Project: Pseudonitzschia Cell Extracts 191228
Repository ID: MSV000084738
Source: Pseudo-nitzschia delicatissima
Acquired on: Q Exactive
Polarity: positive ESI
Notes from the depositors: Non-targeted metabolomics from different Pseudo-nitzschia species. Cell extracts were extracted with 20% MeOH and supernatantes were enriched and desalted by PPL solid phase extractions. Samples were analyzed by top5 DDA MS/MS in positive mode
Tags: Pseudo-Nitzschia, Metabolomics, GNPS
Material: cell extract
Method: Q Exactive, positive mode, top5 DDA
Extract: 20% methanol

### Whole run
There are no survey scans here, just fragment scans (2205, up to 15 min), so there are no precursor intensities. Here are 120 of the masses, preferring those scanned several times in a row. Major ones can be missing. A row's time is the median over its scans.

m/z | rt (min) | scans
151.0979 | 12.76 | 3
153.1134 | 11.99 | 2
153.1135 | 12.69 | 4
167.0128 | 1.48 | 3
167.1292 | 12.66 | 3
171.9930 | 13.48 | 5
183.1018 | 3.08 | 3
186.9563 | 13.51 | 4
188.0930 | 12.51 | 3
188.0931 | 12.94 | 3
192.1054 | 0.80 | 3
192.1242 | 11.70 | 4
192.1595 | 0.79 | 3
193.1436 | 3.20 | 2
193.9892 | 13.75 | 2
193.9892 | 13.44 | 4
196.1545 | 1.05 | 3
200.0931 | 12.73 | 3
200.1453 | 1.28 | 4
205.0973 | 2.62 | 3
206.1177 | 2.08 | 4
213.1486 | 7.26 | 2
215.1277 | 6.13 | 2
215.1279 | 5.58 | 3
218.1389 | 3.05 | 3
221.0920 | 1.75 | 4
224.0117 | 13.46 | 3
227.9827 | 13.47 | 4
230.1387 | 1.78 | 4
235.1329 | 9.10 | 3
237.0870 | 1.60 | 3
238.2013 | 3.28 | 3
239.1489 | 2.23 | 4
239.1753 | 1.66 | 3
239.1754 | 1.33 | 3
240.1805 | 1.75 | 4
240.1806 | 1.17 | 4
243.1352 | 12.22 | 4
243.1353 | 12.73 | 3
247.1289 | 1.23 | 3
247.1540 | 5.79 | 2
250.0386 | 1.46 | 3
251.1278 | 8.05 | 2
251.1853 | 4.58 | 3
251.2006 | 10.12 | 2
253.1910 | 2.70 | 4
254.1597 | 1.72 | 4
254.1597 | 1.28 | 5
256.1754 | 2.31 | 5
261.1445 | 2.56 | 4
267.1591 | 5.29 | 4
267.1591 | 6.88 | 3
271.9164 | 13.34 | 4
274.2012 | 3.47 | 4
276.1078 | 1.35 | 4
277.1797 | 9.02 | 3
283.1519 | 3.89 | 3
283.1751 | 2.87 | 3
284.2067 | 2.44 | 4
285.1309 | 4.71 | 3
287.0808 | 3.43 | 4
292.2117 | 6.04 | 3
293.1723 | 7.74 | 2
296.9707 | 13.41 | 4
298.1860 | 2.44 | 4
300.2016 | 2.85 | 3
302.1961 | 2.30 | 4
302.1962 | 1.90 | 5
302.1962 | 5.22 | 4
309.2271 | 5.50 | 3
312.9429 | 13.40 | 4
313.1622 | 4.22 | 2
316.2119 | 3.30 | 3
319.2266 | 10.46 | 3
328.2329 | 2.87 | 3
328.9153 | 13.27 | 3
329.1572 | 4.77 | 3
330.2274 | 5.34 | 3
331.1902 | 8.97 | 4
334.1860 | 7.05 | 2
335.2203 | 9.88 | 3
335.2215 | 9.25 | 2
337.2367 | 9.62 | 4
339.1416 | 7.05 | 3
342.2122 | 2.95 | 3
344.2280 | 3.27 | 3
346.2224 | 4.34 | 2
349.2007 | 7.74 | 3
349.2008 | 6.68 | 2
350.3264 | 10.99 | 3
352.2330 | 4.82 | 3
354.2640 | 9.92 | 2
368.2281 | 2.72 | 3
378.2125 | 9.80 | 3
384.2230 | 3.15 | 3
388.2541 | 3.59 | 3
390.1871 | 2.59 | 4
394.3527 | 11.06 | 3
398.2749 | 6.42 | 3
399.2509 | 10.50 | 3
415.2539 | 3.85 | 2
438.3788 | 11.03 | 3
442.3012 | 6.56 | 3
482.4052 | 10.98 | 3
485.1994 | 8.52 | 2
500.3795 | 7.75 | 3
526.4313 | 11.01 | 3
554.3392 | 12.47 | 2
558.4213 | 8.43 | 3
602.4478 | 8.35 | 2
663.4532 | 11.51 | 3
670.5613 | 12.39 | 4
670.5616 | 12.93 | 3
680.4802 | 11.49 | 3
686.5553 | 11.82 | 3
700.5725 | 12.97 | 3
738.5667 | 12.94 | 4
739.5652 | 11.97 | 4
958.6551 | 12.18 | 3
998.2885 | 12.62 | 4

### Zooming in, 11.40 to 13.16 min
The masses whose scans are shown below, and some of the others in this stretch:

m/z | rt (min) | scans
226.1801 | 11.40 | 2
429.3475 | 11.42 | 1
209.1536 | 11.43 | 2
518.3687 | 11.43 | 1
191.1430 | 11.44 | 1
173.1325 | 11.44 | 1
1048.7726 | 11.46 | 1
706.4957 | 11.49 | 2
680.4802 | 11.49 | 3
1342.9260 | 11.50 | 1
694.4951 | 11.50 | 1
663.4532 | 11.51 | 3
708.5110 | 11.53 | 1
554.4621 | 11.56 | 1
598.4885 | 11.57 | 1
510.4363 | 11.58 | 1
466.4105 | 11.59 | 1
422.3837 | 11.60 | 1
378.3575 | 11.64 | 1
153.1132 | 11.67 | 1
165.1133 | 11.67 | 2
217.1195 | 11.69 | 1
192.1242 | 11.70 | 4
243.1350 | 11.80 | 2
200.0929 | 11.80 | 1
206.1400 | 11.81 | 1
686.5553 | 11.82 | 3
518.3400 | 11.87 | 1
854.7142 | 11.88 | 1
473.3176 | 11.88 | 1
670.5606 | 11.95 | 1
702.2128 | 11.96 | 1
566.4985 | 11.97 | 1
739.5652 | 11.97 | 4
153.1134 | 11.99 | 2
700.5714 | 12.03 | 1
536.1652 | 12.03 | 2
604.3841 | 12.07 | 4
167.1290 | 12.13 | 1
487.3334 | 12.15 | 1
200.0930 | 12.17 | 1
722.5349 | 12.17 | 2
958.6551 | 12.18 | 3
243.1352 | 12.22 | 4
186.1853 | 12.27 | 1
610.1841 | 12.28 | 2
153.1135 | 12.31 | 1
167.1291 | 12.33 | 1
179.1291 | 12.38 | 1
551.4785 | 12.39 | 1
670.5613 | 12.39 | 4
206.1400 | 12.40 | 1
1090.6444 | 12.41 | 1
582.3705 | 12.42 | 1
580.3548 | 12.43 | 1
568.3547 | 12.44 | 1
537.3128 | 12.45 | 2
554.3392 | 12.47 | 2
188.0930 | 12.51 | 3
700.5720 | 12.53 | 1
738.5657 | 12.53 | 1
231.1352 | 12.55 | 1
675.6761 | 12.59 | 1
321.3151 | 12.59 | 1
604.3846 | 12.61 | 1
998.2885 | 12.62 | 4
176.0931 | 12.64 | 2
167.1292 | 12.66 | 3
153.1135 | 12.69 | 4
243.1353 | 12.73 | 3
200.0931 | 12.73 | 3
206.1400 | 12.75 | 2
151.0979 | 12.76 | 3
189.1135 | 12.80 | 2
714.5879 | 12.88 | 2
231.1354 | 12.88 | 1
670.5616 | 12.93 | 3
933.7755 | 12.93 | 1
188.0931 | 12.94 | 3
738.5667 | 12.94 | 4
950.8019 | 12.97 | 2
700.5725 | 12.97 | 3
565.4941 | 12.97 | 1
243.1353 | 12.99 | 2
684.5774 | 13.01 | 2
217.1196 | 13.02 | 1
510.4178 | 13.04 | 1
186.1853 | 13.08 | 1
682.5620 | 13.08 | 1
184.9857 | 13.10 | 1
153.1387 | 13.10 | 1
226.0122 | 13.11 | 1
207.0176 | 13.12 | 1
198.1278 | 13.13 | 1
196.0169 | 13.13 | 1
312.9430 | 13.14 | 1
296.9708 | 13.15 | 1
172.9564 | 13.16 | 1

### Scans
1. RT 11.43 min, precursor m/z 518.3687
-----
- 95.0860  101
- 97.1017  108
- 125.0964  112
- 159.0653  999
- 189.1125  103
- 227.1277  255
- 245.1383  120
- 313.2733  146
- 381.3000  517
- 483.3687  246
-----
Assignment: Peaks explained: 381.3000 C23H41O4+, 159.0653 C7H11O4+. Tentatively 2,3-diacetyloxypropyl 12-acetyloxyoctadecanoate, CCCCCCC(CCCCCCCCCCC(=O)OCC(COC(C)=O)OC(C)=O)OC(C)=O or a related isomer (C27H48O8, [M+NH4]+). Confidence 0.52.
Possible structures for C27H48O8 [M+NH4]+ (probability): 0.23 2,3-diacetyloxypropyl 12-acetyloxyoctadecanoate, CCCCCCC(CCCCCCCCCCC(=O)OCC(COC(C)=O)OC(C)=O)OC(C)=O; 0.08 2,3-diacetyloxypropyl 9-acetyloxyoctadecanoate, CCCCCCCCCC(CCCCCCCC(=O)OCC(COC(C)=O)OC(C)=O)OC(C)=O; 0.08 2,3-diacetyloxypropyl 10-acetyloxyoctadecanoate, CCCCCCCCC(CCCCCCCCC(=O)OCC(COC(C)=O)OC(C)=O)OC(C)=O; 0.06 1,3-diacetyloxypropan-2-yl 10-acetyloxyoctadecanoate, CCCCCCCCC(CCCCCCCCC(=O)OC(COC(C)=O)COC(C)=O)OC(C)=O; 0.05 1,3-diacetyloxypropan-2-yl 9-acetyloxyoctadecanoate, CCCCCCCCCC(CCCCCCCC(=O)OC(COC(C)=O)COC(C)=O)OC(C)=O; 0.50 other

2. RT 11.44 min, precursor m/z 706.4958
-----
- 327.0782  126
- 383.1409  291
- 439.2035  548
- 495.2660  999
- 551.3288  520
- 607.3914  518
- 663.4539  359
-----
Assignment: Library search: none. Candidate ion formulas, none certain: C44H69NO4P+, score 0.14.

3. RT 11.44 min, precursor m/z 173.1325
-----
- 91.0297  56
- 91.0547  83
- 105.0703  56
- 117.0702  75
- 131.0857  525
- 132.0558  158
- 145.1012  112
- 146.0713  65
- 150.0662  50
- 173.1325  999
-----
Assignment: Tentative composition C13H17+. Confidence 0.87.

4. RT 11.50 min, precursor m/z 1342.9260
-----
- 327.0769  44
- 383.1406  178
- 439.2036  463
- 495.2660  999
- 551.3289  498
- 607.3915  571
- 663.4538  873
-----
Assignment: Ion formula C84H130NO8P2+; adduct and structure open. This ion alone may not settle the call. Much of the strong signal is not assigned to this ion.

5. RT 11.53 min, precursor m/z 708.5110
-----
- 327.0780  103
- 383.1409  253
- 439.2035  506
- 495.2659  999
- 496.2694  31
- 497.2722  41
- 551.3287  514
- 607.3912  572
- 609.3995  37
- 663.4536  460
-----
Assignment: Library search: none. Candidate ion formulas, none certain: C44H71NO4P+, score 0.14. Precursor loses C2H7N to 663.4536.

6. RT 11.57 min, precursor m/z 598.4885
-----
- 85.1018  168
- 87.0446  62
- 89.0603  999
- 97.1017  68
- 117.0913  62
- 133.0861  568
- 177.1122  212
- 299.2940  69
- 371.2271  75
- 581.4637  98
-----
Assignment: Peaks explained: 581.4637 C31H65O9+, 97.1017 C7H13+, 85.1018 C6H13+. Tentatively CCCCCCCCCCCCCCCOCCOCCOCCOCCOCCOCCOCCOCCO or a related isomer (C31H64O9, [M+NH4]+). Confidence 0.68.

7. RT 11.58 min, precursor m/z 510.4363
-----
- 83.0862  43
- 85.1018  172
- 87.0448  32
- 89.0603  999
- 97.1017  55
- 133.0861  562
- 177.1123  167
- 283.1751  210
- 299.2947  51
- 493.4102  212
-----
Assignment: Assigned product ions: 493.4102 C27H57O7+, 283.1751 C12H27O7+, 85.1018 C6H13+. Tentatively CCCCCCCCCCCCCCCOCCOCCOCCOCCOCCOCCO or a related isomer (C27H56O7, [M+NH4]+). Confidence 0.51. Class: Organooxygen compounds.

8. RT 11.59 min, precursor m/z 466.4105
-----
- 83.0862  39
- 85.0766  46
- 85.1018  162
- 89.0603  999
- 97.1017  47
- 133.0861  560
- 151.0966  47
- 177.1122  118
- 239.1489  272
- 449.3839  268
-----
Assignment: Assigned ions: 449.3839 C25H53O6+, 239.1489 C10H23O6+, 151.0966 C6H15O4+, 85.1018 C6H13+. Tentatively CCCCCCCCCCCCCCCOCCOCCOCCOCCOCCO or a related isomer (C25H52O6, [M+NH4]+). Confidence 0.54.

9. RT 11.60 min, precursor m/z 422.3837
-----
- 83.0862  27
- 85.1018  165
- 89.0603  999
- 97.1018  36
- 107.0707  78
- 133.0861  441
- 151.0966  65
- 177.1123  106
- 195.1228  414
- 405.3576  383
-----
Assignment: Fragments: 405.3576 C23H49O5+, 195.1228 C8H19O5+, 107.0707 C4H11O3+, 85.1018 C6H13+. Tentatively 2-[2-[2-(2-pentadecoxyethoxy)ethoxy]ethoxy]ethanol, CCCCCCCCCCCCCCCOCCOCCOCCOCCO or a related isomer (C23H48O5, [M+NH4]+). Confidence 0.52. Class: Organooxygen compounds.

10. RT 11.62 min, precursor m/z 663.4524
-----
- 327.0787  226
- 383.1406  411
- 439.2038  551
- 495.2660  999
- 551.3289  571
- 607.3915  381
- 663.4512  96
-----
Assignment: Fragments: 551.3289 C34H48O4P+, 495.2660 C30H40O4P+. [M+H]+, C42H63O4P, CC(C)(C)c1ccc(OP(=O)(Oc2ccc(C(C)(C)C)cc2C(C)(C)C)Oc2ccc(C(C)(C)C)cc2C(C)(C)C)c(C(C)(C)C)c1, Tris(2,4-di-tert-butylphenyl)phosphate [level 2]

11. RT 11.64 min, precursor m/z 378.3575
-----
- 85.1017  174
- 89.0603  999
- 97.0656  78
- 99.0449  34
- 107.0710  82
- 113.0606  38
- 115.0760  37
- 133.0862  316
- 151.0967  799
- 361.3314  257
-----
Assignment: Peaks explained: 361.3314 C21H45O4+, 151.0967 C6H15O4+, 107.0710 C4H11O3+, 85.1017 C6H13+. Tentatively 2-[2-(2-pentadecoxyethoxy)ethoxy]ethanol, CCCCCCCCCCCCCCCOCCOCCOCCO or a related isomer (C21H44O4, [M+NH4]+). Confidence 0.65. Class: Organooxygen compounds.

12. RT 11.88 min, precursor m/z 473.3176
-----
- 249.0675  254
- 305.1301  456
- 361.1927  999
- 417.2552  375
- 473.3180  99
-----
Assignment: Fragment formulas: 361.1927 C21H30O3P+, 305.1301 C17H22O3P+. C29H46O3P+; most likely C29H45O3P as [M+H]+. No structure assigned. Confidence 0.93. Class: Benzene and substituted derivatives.
Possible structures for C29H45O3P [M+H]+ (probability): 0.25 CC(C)(C)c1ccc(OP(C)(=O)Oc2ccc(C(C)(C)C)cc2C(C)(C)C)c(C(C)(C)C)c1; 0.14 bis(2,4-ditert-butylphenyl) methyl phosphite, COP(Oc1ccc(C(C)(C)C)cc1C(C)(C)C)Oc1ccc(C(C)(C)C)cc1C(C)(C)C; 0.11 Cc1cc(C(C)(C)C)c(OP(O)Oc2ccc(C(C)(C)C)cc2C(C)(C)C)c(C(C)(C)C)c1; 0.50 other

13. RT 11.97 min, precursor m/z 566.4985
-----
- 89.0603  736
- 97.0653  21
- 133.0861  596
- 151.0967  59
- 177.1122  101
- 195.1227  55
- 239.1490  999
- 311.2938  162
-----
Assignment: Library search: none. No confident formula. By mass alone: 151.0967 C6H15O4+, 133.0861 C6H13O3+, 89.0603 C4H9O2+. Possible markers: 133.0861 (polyethylene glycol unit), 89.0603 (polyethylene glycol unit).

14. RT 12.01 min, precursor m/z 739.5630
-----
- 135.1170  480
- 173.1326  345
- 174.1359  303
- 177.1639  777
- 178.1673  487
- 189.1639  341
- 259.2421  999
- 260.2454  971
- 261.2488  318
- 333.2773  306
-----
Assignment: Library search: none. No confident formula. By mass alone: 173.1326 C13H17+, 135.1170 C10H15+.

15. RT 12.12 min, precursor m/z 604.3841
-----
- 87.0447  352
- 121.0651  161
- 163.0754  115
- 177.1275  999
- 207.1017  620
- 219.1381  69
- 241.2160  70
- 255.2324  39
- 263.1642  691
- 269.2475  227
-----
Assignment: Assigned product ions: 269.2475 C17H33O2+, 263.1642 C16H23O3+, 207.1017 C12H15O3+, 177.1275 C12H17O+, 121.0651 C8H9O+, 87.0447 C4H7O2+. Likely Cc1cc(CCC(=O)OCCOCCOCCOC(=O)CCc2cc(C)c(O)c(C(C)(C)C)c2)cc(C(C)(C)C)c1O (C34H50O8, [M+NH4]+). Confidence 0.84. Class: Benzene and substituted derivatives.
Possible structures for C34H50O8 [M+NH4]+ (probability): 0.84 Cc1cc(CCC(=O)OCCOCCOCCOC(=O)CCc2cc(C)c(O)c(C(C)(C)C)c2)cc(C(C)(C)C)c1O; 0.16 other

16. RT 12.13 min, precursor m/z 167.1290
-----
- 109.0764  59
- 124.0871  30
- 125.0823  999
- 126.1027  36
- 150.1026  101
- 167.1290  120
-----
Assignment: C8H15N4+; most likely C8H14N4 as [M+H]+. No structure assigned. Confidence 0.89.

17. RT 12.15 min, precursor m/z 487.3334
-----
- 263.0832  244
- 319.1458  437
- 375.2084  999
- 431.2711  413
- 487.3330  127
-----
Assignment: Assigned ions: 375.2084 C22H32O3P+, 319.1458 C18H24O3P+. C30H48O3P+; most likely C30H47O3P as [M+H]+. No structure assigned. Confidence 0.98.
Possible structures for C30H47O3P [M+H]+ (probability): 0.08 CCP(=O)(Oc1ccc(C(C)(C)C)cc1C(C)(C)C)Oc1ccc(C(C)(C)C)cc1C(C)(C)C (in silico); 0.06 bis(2,4-ditert-butyl-6-methylphenyl) hydrogen phosphite, Cc1cc(C(C)(C)C)cc(C(C)(C)C)c1OP(O)Oc1c(C)cc(C(C)(C)C)cc1C(C)(C)C; 0.04 bis(2,4-ditert-butylphenyl) ethyl phosphite, CCOP(Oc1ccc(C(C)(C)C)cc1C(C)(C)C)Oc1ccc(C(C)(C)C)cc1C(C)(C)C; 0.04 bis(2,6-ditert-butyl-4-methylphenyl) hydrogen phosphite, Cc1cc(C(C)(C)C)c(OP(O)Oc2c(C(C)(C)C)cc(C)cc2C(C)(C)C)c(C(C)(C)C)c1; 0.78 other

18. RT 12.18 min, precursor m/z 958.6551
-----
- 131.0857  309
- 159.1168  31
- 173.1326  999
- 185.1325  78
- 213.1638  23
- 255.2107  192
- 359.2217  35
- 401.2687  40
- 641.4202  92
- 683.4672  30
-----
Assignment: Fragment formulas: 641.4202 C42H57O5+, 255.2107 C19H27+, 173.1326 C13H17+, 131.0857 C10H11+. Tentative composition C62H88NO7+. Confidence 0.66.
Possible structures for C62H84O7 [M+NH4]+ (probability): 0.13 CC(C)c1ccc2c(c1)CCC1C(C)(C(=O)OCC(CO)(COC(=O)C3(C)CCCC4(C)c5ccccc5CCC34)COC(=O)C3(C)CCCC4(C)c5ccc(C(C)C)cc5CCC34)CCCC21C (in silico); 0.87 other

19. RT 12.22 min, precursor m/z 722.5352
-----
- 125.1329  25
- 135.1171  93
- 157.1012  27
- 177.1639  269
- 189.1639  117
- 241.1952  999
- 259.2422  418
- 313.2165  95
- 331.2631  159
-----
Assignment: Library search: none. Candidate ion formulas, none certain: C45H72NO6+, score 0.66. Top candidate: [M+NH4]+ of C45H68O6. Assuming C45H72NO6+: assigned ions: 331.2631 C22H35O2+, 259.2422 C19H31+, 241.1952 C18H25+, 177.1639 C13H21+.

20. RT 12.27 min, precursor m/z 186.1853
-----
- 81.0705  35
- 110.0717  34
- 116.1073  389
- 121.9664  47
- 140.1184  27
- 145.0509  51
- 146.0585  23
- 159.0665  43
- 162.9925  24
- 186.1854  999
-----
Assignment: Tentative composition C11H24NO+. This spectrum alone may not be enough to confirm it. Confidence 0.84.
Possible structures for C11H23NO [M+H]+ (probability): 0.13 4-methyl-N-(2-methylbutyl)pentanamide, CCC(C)CNC(=O)CCC(C)C; 0.05 CCC(C)CNC(=O)C(C)C(C)C (in silico); 0.82 other

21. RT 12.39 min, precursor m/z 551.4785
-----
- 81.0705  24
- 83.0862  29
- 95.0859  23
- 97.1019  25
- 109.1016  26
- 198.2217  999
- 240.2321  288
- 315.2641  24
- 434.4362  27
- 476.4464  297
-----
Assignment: Peaks explained: 476.4464 C31H58NO2+, 240.2321 C15H30NO+, 198.2217 C13H28N+. Formula C33H62N2O4 ([M+H]+), rings plus double bonds: 4. No structure assigned.

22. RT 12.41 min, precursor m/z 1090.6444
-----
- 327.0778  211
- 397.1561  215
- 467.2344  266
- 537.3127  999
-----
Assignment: Tentative composition C66H94NO8P2+. This ion alone may not settle the call. Much of the strong signal is not assigned to this ion.

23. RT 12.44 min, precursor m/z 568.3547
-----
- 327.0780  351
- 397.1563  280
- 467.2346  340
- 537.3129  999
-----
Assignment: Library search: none. Candidate ion formulas, none certain: C34H51NO4P+, score 0.24. Precursor loses CH5N to 537.3129.

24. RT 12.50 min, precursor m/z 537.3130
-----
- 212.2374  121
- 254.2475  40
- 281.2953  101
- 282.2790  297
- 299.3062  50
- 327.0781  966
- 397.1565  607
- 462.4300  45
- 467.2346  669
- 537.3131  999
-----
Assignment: Fragment formulas: 467.2346 C28H36O4P+, 397.1565 C23H26O4P+, 327.0781 C18H16O4P+. C33H46O4P+; most likely C33H45O4P as [M+H]+. No structure assigned. Confidence 0.77.
Possible structures for C33H45O4P [M+H]+ (probability): 0.49 tris[4-(2-methylbutan-2-yl)phenyl] phosphate, CCC(C)(C)c1ccc(OP(=O)(Oc2ccc(C(C)(C)CC)cc2)Oc2ccc(C(C)(C)CC)cc2)cc1; 0.03 tris[2-(2-methylbutan-2-yl)phenyl] phosphate, CCC(C)(C)c1ccccc1OP(=O)(Oc1ccccc1C(C)(C)CC)Oc1ccccc1C(C)(C)CC; 0.03 tris(4-pentan-3-ylphenyl) phosphate, CCC(CC)c1ccc(OP(=O)(Oc2ccc(C(CC)CC)cc2)Oc2ccc(C(CC)CC)cc2)cc1; 0.45 other

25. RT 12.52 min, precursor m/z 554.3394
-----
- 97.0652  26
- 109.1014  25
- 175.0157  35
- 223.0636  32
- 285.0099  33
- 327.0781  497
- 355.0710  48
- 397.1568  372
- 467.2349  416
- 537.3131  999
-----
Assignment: Comes out with scan 24, and the two masses fit one molecule, C33H45O4P, as [M+H]+ there and [M+NH4]+ here. The ion is then C33H49NO4P+.
Possible structures for C33H45O4P [M+NH4]+ (probability): 0.46 tris[4-(2-methylbutan-2-yl)phenyl] phosphate, CCC(C)(C)c1ccc(OP(=O)(Oc2ccc(C(C)(C)CC)cc2)Oc2ccc(C(C)(C)CC)cc2)cc1; 0.05 tris(4-pentylphenyl) phosphate, CCCCCc1ccc(OP(=O)(Oc2ccc(CCCCC)cc2)Oc2ccc(CCCCC)cc2)cc1; 0.49 other

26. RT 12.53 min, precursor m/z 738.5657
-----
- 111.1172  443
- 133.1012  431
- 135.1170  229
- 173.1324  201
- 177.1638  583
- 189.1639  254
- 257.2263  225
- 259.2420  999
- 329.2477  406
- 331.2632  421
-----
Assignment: Tentative composition C46H76NO6+. This scan alone may not settle the call. Confidence 0.73.
Possible structures for C46H72O6 [M+NH4]+ (probability): 0.11 CC(C)C1=CC2=CCC3C(C)(C(=O)OCCOCCOCCOC(=O)C4(C)CCCC5(C)C6CCC(C(C)C)CC6=CCC45)CCCC3(C)C2CC1 (in silico); 0.89 other

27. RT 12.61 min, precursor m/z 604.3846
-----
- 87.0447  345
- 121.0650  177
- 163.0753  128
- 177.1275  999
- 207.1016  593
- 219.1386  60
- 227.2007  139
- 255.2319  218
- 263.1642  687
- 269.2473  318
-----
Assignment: Assigned product ions: 263.1642 C16H23O3+, 207.1016 C12H15O3+, 177.1275 C12H17O+, 87.0447 C4H7O2+. Likely Cc1cc(CCC(=O)OCCOCCOCCOC(=O)CCc2cc(C)c(O)c(C(C)(C)C)c2)cc(C(C)(C)C)c1O (C34H50O8, [M+NH4]+). Confidence 0.82.
Possible structures for C34H50O8 [M+NH4]+ (probability): 0.82 Cc1cc(CCC(=O)OCCOCCOCCOC(=O)CCc2cc(C)c(O)c(C(C)(C)C)c2)cc(C(C)(C)C)c1O; 0.18 other

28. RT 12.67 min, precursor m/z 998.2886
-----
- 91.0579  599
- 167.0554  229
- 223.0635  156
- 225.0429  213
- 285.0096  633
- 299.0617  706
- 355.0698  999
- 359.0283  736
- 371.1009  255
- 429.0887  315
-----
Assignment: Likely siloxane background ion. Confidence 0.95.

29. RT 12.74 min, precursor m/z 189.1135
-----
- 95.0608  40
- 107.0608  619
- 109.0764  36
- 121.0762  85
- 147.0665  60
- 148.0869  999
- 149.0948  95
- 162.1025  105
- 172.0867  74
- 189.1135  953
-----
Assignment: Assigned product ions: 172.0867 C10H10N3+, 162.1025 C9H12N3+, 148.0869 C8H10N3+, 147.0665 C7H7N4+, 121.0762 C7H9N2+, 107.0608 C6H7N2+. Ion formula C10H13N4+; adduct and structure open. Confidence 0.99.

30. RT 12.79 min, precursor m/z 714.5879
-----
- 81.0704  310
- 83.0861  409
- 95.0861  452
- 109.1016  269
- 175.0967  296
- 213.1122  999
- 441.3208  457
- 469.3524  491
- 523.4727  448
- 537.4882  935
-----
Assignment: Tentative composition C41H80NO8+.

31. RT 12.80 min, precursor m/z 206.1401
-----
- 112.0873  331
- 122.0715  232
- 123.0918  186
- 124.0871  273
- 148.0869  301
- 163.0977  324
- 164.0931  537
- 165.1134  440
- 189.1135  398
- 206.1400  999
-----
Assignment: Fragments: 189.1135 C10H13N4+, 165.1134 C8H13N4+, 164.0931 C7H10N5+, 112.0873 C5H10N3+. Ion formula C10H16N5+; adduct and structure open. Confidence 0.97.

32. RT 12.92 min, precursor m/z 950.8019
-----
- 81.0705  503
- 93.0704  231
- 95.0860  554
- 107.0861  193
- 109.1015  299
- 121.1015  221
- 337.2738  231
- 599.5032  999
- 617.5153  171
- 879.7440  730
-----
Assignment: Peaks explained: 879.7440 C57H99O6+, 95.0860 C7H11+, 81.0705 C6H9+. Tentative composition C57H108NO9+. Confidence 0.75.

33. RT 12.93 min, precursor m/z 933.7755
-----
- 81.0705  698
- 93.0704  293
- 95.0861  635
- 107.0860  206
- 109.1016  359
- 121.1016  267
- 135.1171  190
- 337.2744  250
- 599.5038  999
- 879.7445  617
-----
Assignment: Fragments: 879.7445 C57H99O6+, 599.5038 C39H67O4+, 95.0861 C7H11+, 81.0705 C6H9+. Tentative composition C57H105O9+.

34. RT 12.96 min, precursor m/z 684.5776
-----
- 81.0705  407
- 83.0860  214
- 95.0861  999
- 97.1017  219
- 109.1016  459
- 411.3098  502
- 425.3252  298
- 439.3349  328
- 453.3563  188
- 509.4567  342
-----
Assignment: Fragment formulas: 109.1016 C8H13+, 95.0861 C7H11+, 81.0705 C6H9+. C40H78NO7+; most likely C40H74O7 as [M+NH4]+. No structure assigned. Confidence 0.77.

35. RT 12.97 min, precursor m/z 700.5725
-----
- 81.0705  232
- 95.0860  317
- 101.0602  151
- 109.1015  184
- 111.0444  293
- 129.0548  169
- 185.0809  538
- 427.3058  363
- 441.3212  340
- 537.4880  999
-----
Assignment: Assigned product ions: 537.4880 C34H65O4+, 427.3058 C24H43O6+, 185.0809 C9H13O4+. Tentative composition C40H78NO8+.

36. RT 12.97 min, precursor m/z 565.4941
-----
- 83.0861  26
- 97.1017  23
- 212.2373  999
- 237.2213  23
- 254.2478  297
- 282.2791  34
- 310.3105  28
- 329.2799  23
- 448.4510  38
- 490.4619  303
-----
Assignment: Fragments: 490.4619 C32H60NO2+, 254.2478 C16H32NO+, 212.2373 C14H30N+. Tentative composition C34H65N2O4+. Confidence 0.70.

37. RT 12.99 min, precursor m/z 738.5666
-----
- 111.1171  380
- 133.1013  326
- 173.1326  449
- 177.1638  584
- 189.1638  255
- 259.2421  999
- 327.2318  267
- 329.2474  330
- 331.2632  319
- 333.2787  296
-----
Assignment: C46H76NO6+; most likely C46H72O6 as [M+NH4]+. No structure assigned. This scan alone may not settle the call. Confidence 0.72.
Possible structures for C46H72O6 [M+NH4]+ (probability): 0.13 CC(C)C1=CC2=CCC3C(C)(C(=O)OCCOCCOCCOC(=O)C4(C)CCCC5(C)C6CCC(C(C)C)CC6=CCC45)CCCC3(C)C2CC1 (in silico); 0.87 other

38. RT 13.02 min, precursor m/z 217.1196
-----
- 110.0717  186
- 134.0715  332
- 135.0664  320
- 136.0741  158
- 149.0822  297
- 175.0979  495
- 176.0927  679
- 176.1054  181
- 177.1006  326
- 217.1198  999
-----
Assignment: Assigned product ions: 176.0927 C8H10N5+, 175.0979 C9H11N4+, 134.0715 C7H8N3+. Tentative composition C10H13N6+. Confidence 0.74.

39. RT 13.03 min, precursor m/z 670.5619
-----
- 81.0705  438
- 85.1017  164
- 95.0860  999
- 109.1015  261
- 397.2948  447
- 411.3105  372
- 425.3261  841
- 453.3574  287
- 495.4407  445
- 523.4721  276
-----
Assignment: Fragment formulas: 425.3261 C25H45O5+, 397.2948 C23H41O5+, 95.0860 C7H11+. Tentative composition C39H76NO7+.

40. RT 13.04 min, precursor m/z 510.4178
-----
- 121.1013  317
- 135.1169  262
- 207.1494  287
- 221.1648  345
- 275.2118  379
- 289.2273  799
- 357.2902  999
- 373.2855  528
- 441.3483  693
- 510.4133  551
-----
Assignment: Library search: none. No confident formula. By mass alone: 135.1169 C10H15+, 121.1013 C9H13+.

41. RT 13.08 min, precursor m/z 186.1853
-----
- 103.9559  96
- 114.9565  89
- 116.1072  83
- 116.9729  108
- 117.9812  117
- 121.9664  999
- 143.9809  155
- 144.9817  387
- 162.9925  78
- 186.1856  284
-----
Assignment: Tentative composition C11H24NO+. This spectrum alone may not be enough to confirm it.

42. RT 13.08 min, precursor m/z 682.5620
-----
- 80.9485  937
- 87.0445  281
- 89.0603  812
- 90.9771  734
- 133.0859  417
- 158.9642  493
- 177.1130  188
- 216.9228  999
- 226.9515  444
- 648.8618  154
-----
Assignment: Tentative composition C40H76NO7+. This ion alone may not settle the call. Much of the strong signal is not assigned to this ion.

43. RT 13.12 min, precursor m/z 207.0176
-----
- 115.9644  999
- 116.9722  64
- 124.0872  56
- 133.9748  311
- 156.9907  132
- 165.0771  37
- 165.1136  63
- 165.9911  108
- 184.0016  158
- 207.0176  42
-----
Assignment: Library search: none. No confident formula.

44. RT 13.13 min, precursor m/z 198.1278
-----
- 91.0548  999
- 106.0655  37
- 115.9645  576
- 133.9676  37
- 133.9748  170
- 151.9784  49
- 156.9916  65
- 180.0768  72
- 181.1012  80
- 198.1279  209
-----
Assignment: Fragment formulas: 181.1012 C14H13+, 91.0548 C7H7+. Ion formula C14H16N+; adduct and structure open. Confidence 1.00.

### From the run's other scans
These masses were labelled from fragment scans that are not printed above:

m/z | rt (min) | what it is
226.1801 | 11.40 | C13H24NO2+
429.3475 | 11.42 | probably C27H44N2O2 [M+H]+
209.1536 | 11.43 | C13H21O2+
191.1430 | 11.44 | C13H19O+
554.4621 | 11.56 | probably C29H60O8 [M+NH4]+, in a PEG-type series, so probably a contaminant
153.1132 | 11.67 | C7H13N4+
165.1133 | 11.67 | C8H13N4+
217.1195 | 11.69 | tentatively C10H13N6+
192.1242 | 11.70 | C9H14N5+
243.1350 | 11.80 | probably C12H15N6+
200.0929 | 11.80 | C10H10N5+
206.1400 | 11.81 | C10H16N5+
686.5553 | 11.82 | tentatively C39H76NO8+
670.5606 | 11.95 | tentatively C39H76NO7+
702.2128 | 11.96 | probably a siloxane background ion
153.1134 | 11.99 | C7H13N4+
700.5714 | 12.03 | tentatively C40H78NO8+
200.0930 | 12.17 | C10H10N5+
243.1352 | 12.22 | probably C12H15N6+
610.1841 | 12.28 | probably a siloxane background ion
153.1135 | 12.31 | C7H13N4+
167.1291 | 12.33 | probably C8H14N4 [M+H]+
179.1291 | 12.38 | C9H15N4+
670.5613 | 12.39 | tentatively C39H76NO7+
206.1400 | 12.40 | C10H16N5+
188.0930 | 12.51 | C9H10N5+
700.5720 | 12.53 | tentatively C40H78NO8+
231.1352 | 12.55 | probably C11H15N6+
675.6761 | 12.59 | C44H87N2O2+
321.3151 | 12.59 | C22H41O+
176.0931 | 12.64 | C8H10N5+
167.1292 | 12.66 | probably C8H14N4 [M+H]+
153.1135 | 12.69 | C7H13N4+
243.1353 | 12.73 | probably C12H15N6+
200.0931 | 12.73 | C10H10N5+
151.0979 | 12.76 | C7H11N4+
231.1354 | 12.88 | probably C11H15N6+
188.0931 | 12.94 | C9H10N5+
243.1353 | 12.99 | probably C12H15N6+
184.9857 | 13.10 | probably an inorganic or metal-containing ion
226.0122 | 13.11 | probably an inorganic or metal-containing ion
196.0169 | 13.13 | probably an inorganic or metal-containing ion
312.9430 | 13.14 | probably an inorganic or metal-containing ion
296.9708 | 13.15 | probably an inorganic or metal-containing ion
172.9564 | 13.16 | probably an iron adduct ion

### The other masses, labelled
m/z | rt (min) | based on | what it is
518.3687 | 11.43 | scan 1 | tentatively 2,3-diacetyloxypropyl 12-acetyloxyoctadecanoate or an isomer, C27H48O8 [M+NH4]+
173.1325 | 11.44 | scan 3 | tentatively C13H17+
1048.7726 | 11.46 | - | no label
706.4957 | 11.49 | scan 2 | no label
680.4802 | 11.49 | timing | probably [M+NH4]+ of the molecule that gives 663.4532 (putatively Tris(2,4-di-tert-butylphenyl)phosphate), usually a lab contaminant
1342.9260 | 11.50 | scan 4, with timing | probably [2M+NH4]+ of the molecule that gives 663.4532 (putatively Tris(2,4-di-tert-butylphenyl)phosphate), usually a lab contaminant
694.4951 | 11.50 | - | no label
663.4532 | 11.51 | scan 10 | putatively Tris(2,4-di-tert-butylphenyl)phosphate, C42H63O4P [M+H]+, usually a lab contaminant
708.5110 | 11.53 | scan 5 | no label
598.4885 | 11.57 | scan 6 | tentatively CCCCCCCCCCCCCCCOCCOCCOCCOCCOCCOCCOCCOCCO or an isomer, C31H64O9 [M+NH4]+, usually a lab contaminant
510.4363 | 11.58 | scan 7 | tentatively CCCCCCCCCCCCCCCOCCOCCOCCOCCOCCOCCO or an isomer, C27H56O7 [M+NH4]+, usually a lab contaminant
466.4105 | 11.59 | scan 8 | tentatively CCCCCCCCCCCCCCCOCCOCCOCCOCCOCCO or an isomer, C25H52O6 [M+NH4]+, usually a lab contaminant
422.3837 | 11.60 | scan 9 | tentatively 2-[2-[2-(2-pentadecoxyethoxy)ethoxy]ethoxy]ethanol or an isomer, C23H48O5 [M+NH4]+, usually a lab contaminant
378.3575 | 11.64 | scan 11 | tentatively 2-[2-(2-pentadecoxyethoxy)ethoxy]ethanol or an isomer, C21H44O4 [M+NH4]+, usually a lab contaminant
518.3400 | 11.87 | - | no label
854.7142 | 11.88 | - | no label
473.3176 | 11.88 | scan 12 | probably C29H45O3P [M+H]+
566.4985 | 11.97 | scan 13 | no label
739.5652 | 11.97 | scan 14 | no label
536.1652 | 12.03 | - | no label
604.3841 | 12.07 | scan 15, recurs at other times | likely Cc1cc(CCC(=O)OCCOCCOCCOC(=O)CCc2cc(C)c(O)c(C(C)(C)C)c2)cc(C(C)(C)C)c1O, C34H50O8 [M+NH4]+, usually a lab contaminant (perhaps background, or a peak's tail)
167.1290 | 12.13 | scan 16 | probably C8H14N4 [M+H]+
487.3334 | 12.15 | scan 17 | probably C30H47O3P [M+H]+
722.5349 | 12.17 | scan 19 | no label
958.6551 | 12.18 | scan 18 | tentatively C62H88NO7+
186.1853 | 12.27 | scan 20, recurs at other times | tentatively C11H24NO+ (perhaps background, or a peak's tail)
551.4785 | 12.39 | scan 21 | probably C33H62N2O4 [M+H]+
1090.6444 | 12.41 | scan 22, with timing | probably [2M+NH4]+ of the molecule that gives 537.3128 (C33H45O4P)
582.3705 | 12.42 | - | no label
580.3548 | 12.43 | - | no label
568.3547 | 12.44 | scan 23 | no label
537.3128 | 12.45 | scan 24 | probably C33H45O4P [M+H]+
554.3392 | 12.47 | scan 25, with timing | probably [M+NH4]+ of the molecule that gives 537.3128 (C33H45O4P)
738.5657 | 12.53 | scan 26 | tentatively C46H76NO6+
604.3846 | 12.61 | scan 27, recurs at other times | likely Cc1cc(CCC(=O)OCCOCCOCCOC(=O)CCc2cc(C)c(O)c(C(C)(C)C)c2)cc(C(C)(C)C)c1O, C34H50O8 [M+NH4]+, usually a lab contaminant (perhaps background, or a peak's tail)
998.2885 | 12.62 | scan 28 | probably a siloxane background ion
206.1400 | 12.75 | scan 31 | C10H16N5+
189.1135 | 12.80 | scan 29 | C10H13N4+
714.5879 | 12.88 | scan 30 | tentatively C41H80NO8+
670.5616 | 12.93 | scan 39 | tentatively C39H76NO7+
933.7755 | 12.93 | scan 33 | tentatively C57H105O9+
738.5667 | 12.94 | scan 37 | probably C46H72O6 [M+NH4]+
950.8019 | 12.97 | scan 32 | tentatively C57H108NO9+
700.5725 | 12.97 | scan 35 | tentatively C40H78NO8+
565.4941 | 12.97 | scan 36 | tentatively C34H65N2O4+
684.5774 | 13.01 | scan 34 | probably C40H74O7 [M+NH4]+
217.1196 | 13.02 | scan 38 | tentatively C10H13N6+
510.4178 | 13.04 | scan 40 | no label
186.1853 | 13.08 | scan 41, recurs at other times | tentatively C11H24NO+ (perhaps background, or a peak's tail)
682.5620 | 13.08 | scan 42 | tentatively C40H76NO7+ (the spectrum may be mixed)
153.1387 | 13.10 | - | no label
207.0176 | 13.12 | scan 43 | no label
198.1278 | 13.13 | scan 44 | C14H16N+

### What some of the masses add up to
- At 11.51 min, 3 masses probably come from one molecule, putatively Tris(2,4-di-tert-butylphenyl)phosphate (C42H63O4P), usually a lab contaminant: 663.4532 [M+H]+, 680.4802 [M+NH4]+ and 1342.9260 [2M+NH4]+.
- At 12.45 min, 3 masses probably come from one molecule, C33H45O4P: 537.3128 [M+H]+, 554.3392 [M+NH4]+ and 1090.6444 [2M+NH4]+.